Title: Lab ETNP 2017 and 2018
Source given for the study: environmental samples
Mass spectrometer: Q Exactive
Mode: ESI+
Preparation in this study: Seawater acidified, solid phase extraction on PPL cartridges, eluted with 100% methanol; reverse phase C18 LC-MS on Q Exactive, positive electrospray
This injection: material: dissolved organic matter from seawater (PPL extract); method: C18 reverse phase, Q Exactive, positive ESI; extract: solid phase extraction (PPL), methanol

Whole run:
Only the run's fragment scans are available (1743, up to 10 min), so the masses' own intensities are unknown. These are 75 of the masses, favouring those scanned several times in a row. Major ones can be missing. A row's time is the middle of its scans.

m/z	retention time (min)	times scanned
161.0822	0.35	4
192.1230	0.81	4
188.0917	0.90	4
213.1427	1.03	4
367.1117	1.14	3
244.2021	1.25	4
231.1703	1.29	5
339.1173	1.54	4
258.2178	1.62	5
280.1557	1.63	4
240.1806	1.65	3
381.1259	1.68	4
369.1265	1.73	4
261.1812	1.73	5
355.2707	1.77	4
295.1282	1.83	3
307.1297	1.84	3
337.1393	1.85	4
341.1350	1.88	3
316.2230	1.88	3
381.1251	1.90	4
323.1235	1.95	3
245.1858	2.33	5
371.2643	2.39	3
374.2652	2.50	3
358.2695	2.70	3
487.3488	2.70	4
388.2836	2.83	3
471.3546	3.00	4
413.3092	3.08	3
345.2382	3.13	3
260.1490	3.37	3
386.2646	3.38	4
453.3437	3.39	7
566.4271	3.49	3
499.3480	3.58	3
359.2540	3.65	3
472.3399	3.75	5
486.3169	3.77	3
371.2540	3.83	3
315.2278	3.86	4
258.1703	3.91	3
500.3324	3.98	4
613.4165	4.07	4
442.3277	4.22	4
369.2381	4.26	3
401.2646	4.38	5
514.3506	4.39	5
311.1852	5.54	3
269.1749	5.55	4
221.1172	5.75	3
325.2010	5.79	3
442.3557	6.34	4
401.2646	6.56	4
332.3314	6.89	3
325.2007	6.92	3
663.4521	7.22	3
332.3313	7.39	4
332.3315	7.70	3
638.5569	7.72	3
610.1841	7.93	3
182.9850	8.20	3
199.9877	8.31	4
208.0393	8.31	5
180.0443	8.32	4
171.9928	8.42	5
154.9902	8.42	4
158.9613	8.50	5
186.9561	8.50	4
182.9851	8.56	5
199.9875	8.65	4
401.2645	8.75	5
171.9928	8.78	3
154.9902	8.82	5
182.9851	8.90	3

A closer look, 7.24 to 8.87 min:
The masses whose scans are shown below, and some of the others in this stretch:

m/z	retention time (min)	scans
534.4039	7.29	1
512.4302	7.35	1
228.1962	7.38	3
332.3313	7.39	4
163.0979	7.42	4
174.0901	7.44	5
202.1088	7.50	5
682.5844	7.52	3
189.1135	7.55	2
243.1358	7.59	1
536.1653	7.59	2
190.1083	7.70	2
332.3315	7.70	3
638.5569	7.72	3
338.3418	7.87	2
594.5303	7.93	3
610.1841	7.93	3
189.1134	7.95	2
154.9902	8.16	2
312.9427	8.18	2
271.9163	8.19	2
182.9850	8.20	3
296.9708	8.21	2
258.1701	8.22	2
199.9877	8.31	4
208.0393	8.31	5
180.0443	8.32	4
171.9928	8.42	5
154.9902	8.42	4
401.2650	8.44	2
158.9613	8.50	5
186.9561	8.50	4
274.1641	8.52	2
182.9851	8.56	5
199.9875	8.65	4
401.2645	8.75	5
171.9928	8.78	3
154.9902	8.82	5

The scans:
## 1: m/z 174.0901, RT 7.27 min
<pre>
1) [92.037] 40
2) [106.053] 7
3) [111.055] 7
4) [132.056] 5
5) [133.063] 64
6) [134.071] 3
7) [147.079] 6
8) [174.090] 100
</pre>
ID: Fragments with one fitting formula: 132.056 C7H6N3+.

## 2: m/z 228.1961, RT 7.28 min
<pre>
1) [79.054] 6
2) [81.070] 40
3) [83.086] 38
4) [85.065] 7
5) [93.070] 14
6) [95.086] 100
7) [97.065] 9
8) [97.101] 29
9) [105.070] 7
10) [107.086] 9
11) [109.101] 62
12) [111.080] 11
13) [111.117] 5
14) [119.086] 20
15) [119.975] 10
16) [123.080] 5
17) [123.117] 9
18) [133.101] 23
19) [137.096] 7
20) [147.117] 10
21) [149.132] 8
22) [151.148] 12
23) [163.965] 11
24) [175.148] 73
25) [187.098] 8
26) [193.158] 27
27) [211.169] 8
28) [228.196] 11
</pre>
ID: Composition C13H26NO2+; not identified further. Estimated probability 1.00. Likely class: Fatty Acyls.
Peaks: 79.054 C6H7+; 81.070 C6H9+; 83.086 C6H11+; 85.065 C5H9O+; 93.070 C7H9+; 95.086 C7H11+; 97.065 C6H9O+; 97.101 C7H13+; 105.070 C8H9+; 107.086 C8H11+; 109.101 C8H13+; 111.080 C7H11O+; 111.117 C8H15+; 119.086 C9H11+; 123.080 C8H11O+; 123.117 C9H15+; 133.101 C10H13+; 147.117 C11H15+; 149.132 C11H17+; 151.148 C11H19+ loss of C2H7NO2; 175.148 C13H19+ loss of 2 H2O + NH3; 193.158 C13H21O+ loss of H2O + NH3; 211.169 C13H23O2+ loss of NH3; 228.196 C13H26NO2+ (precursor)

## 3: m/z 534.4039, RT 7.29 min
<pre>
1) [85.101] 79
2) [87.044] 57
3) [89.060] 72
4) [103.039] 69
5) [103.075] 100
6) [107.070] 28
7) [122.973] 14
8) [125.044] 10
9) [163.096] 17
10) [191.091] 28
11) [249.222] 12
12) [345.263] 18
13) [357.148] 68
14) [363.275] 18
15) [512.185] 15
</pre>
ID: Fragments with one fitting formula: 107.070 C4H11O3+, 103.075 C5H11O2+, 103.039 C4H7O3+, 89.060 C4H9O2+, 87.044 C4H7O2+, 85.101 C6H13+. Possible markers: 89.060 (polyethylene glycol unit).

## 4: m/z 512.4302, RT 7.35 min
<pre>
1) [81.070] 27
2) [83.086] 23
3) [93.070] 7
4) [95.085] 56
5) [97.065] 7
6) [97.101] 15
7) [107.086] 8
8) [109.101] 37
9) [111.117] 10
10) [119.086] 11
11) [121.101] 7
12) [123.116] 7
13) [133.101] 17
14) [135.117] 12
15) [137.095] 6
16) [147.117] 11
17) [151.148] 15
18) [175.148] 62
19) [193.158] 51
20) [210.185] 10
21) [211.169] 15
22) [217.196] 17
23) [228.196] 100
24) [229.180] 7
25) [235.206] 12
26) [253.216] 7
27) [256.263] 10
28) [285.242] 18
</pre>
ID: Ion formula probably C30H58NO5+. Estimated probability 0.88.
Peaks: 81.070 C6H9+; 83.086 C6H11+; 93.070 C7H9+; 95.085 C7H11+; 97.065 C6H9O+; 97.101 C7H13+; 107.086 C8H11+; 109.101 C8H13+; 111.117 C8H15+; 119.086 C9H11+; 121.101 C9H13+; 123.116 C9H15+; 133.101 C10H13+; 135.117 C10H15+; 137.095 C9H13O+; 147.117 C11H15+; 151.148 C11H19+; 175.148 C13H19+; 193.158 C13H21O+; 210.185 C13H24NO+; 211.169 C13H23O2+; 217.196 C16H25+; 228.196 C13H26NO2+; 229.180 C13H25O3+; 235.206 C16H27O+; 253.216 C16H29O2+; 256.263 C16H34NO+; 285.242 C17H33O3+

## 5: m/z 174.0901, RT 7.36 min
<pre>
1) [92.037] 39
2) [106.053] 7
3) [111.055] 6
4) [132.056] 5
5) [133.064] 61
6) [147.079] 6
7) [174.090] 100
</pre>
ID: Mass differences fit HCN to 147.079. Fragments with one fitting formula: 132.056 C7H6N3+.

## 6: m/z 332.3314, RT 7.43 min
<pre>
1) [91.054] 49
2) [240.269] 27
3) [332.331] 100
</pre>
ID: Benzyl-dimethyl-tetradecylammonium, CCCCCCCCCCCCCC[N+](C)(C)Cc1ccccc1 or a close isomer (C23H42N, [M]+). Estimated probability 0.99. Likely class: Benzene and substituted derivatives.
Peaks: 91.054 C7H7+; 240.269 C16H34N+ loss of C7H8; 332.331 C23H42N+ (precursor)

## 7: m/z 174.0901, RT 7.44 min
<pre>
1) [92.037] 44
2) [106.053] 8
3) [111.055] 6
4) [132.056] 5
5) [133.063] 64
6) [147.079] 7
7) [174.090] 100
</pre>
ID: Mass differences fit HCN to 147.079. Fragments with one fitting formula: 132.056 C7H6N3+.

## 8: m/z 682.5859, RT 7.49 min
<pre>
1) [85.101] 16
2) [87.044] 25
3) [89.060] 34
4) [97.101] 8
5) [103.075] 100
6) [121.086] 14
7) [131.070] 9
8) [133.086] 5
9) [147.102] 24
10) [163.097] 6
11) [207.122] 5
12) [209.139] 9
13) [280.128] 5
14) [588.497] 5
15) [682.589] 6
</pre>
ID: Likely formula C37H76O9 ([M+NH4]+, ion C37H80NO9+). Estimated probability 0.71.
Peaks: 85.101 C6H13+; 87.044 C4H7O2+; 97.101 C7H13+; 103.075 C5H11O2+; 121.086 C5H13O3+; 131.070 C6H11O3+; 147.102 C7H15O3+; 163.097 C7H15O4+; 207.122 C9H19O5+; 209.139 C9H21O5+; 682.589 C37H80NO9+ (precursor)

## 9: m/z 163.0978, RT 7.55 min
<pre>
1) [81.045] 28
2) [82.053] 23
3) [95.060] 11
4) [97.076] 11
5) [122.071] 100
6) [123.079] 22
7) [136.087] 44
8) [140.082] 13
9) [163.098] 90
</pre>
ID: Composition C8H11N4+; not identified further. Estimated probability 1.00.
Peaks: 81.045 C4H5N2+ loss of C4H6N2; 95.060 C5H7N2+ loss of C3H4N2; 97.076 C5H9N2+ loss of C3H2N2; 122.071 C6H8N3+ loss of C2H3N; 123.079 C6H9N3+•; 136.087 C7H10N3+ loss of HCN; 163.098 C8H11N4+ (precursor)

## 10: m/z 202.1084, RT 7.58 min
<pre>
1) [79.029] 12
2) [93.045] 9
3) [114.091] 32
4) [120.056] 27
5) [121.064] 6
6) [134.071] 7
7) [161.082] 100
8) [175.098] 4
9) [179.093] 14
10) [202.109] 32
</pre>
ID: Composition C10H12N5+; not identified further. Estimated probability 0.99.
Peaks: 79.029 C4H3N2+; 93.045 C5H5N2+; 120.056 C6H6N3+ loss of C4H6N2; 134.071 C7H8N3+ loss of C3H4N2; 161.082 C8H9N4+ loss of C2H3N; 175.098 C9H11N4+ loss of HCN; 202.109 C10H12N5+ (precursor)

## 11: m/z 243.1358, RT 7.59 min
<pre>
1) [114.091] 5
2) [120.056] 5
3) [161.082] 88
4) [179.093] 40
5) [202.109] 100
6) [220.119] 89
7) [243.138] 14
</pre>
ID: Composition C12H15N6+; not identified further. This ion alone may not settle the call. Estimated probability 0.94.
Peaks: 120.056 C6H6N3+; 161.082 C8H9N4+ loss of C4H6N2; 202.109 C10H12N5+ loss of C2H3N; 243.138 C12H15N6+ (precursor)

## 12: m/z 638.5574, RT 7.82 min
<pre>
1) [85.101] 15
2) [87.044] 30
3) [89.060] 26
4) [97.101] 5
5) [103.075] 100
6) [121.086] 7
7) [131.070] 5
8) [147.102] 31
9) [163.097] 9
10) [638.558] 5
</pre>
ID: Likely formula C35H72O8 ([M+NH4]+, ion C35H76NO8+). Estimated probability 0.70.
Peaks: 85.101 C6H13+; 87.044 C4H7O2+; 97.101 C7H13+; 103.075 C5H11O2+; 121.086 C5H13O3+; 131.070 C6H11O3+; 147.102 C7H15O3+; 163.097 C7H15O4+; 638.558 C35H76NO8+ (precursor)
Structure candidates for C35H72O8 [M+NH4]+, most likely first: CCCCCCCCCCCCCCCCCCCCOCCOCCOCCOCCOCCOCCOCCOC (in silico): 0.07; CCCCCCCCCCCOCCOCCOCCOCOCCOCCOCCOCCCCCCCCCCC (in silico): 0.03; other: 0.90

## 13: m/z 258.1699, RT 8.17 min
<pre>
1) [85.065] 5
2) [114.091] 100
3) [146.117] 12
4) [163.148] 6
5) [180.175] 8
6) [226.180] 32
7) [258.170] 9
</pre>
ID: Likely formula C13H23NO4 ([M+H]+, ion C13H24NO4+). Estimated probability 0.74. Likely class: Fatty Acyls.
Peaks: 85.065 C5H9O+; 114.091 C6H12NO+; 146.117 C7H16NO2+; 163.148 C12H19+ loss of CH5NO4; 180.175 C12H22N+ loss of CH2O4; 258.170 C13H24NO4+ (precursor)

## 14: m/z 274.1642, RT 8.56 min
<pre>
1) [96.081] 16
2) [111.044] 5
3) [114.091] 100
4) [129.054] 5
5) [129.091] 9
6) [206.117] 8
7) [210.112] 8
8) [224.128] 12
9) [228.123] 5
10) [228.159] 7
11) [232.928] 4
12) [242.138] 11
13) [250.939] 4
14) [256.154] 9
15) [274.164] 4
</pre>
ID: Tentatively 6-[(6-methoxy-6-oxohexyl)amino]-6-oxohexanoic acid, COC(=O)CCCCCNC(=O)CCCCC(=O)O or a related isomer (C13H23NO5, [M+H]+). Estimated probability 0.51. Likely class: Fatty Acyls.
Peaks: 96.081 C6H10N+; 111.044 C6H7O2+; 114.091 C6H12NO+; 129.054 C6H9O3+; 129.091 C7H13O2+; 206.117 C12H16NO2+; 210.112 C11H16NO3+; 224.128 C12H18NO3+; 228.123 C11H18NO4+ loss of C2H6O; 228.159 C12H22NO3+ loss of CH2O2; 242.138 C12H20NO4+ loss of CH4O; 256.154 C13H22NO4+ loss of H2O; 274.164 C13H24NO5+ (precursor)
Structure candidates for C13H23NO5 [M+H]+, most likely first: 6-[(6-methoxy-6-oxohexyl)amino]-6-oxohexanoic acid, COC(=O)CCCCCNC(=O)CCCCC(=O)O: 0.18; O=C(O)CCCCCNC(=O)CCCCCC(=O)O (in silico): 0.04; other: 0.78

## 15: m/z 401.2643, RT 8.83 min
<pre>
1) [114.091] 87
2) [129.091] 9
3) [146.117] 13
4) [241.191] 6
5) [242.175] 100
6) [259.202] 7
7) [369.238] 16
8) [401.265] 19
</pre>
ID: Tentatively COC(=O)CCCCCNC(=O)CCCCC(=O)NCCCCCC(=O)OC or a related isomer (C20H36N2O6, [M+H]+). Estimated probability 0.52. Likely class: Fatty Acyls.
Peaks: 114.091 C6H12NO+; 129.091 C7H13O2+; 146.117 C7H16NO2+; 241.191 C13H25N2O2+; 242.175 C13H24NO3+; 259.202 C13H27N2O3+; 369.238 C19H33N2O5+ loss of CH4O; 401.265 C20H37N2O6+ (precursor)

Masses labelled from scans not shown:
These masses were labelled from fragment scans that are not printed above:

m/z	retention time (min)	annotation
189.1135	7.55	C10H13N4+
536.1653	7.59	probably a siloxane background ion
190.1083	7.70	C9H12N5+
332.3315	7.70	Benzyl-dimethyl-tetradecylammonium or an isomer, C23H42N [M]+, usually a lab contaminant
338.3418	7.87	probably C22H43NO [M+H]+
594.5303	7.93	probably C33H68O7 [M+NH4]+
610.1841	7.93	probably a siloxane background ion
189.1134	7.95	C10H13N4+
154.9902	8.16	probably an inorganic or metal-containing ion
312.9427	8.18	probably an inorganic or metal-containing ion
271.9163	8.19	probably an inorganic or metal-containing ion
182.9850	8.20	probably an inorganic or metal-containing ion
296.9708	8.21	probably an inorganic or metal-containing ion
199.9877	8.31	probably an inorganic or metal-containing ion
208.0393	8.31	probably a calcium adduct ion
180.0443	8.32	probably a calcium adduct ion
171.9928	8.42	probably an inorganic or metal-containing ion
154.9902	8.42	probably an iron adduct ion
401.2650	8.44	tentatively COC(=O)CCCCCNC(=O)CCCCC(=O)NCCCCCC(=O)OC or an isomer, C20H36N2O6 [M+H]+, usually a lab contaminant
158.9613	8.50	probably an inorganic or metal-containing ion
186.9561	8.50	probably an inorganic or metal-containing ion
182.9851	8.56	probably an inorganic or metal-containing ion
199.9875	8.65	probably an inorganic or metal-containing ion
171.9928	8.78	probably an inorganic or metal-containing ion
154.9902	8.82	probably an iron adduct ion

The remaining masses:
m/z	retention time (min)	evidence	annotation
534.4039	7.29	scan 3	not assigned
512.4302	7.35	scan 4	tentatively C30H58NO5+
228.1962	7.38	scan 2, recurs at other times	C13H26NO2+ (perhaps background, or a peak's tail)
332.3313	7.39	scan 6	Benzyl-dimethyl-tetradecylammonium or an isomer, C23H42N [M]+, usually a lab contaminant
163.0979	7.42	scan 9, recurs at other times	C8H11N4+ (perhaps background, or a peak's tail)
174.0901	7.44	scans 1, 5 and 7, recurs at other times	not assigned (perhaps background, or a peak's tail)
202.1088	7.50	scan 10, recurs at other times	C10H12N5+ (perhaps background, or a peak's tail)
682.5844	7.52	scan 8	probably C37H76O9 [M+NH4]+
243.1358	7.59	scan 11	probably C12H15N6+
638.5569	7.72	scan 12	probably C35H72O8 [M+NH4]+
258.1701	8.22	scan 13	probably C13H23NO4 [M+H]+
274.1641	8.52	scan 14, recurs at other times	tentatively 6-[(6-methoxy-6-oxohexyl)amino]-6-oxohexanoic acid or an isomer, C13H23NO5 [M+H]+, usually a lab contaminant (perhaps background, or a peak's tail)
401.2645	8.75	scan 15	tentatively COC(=O)CCCCCNC(=O)CCCCC(=O)NCCCCCC(=O)OC or an isomer, C20H36N2O6 [M+H]+, usually a lab contaminant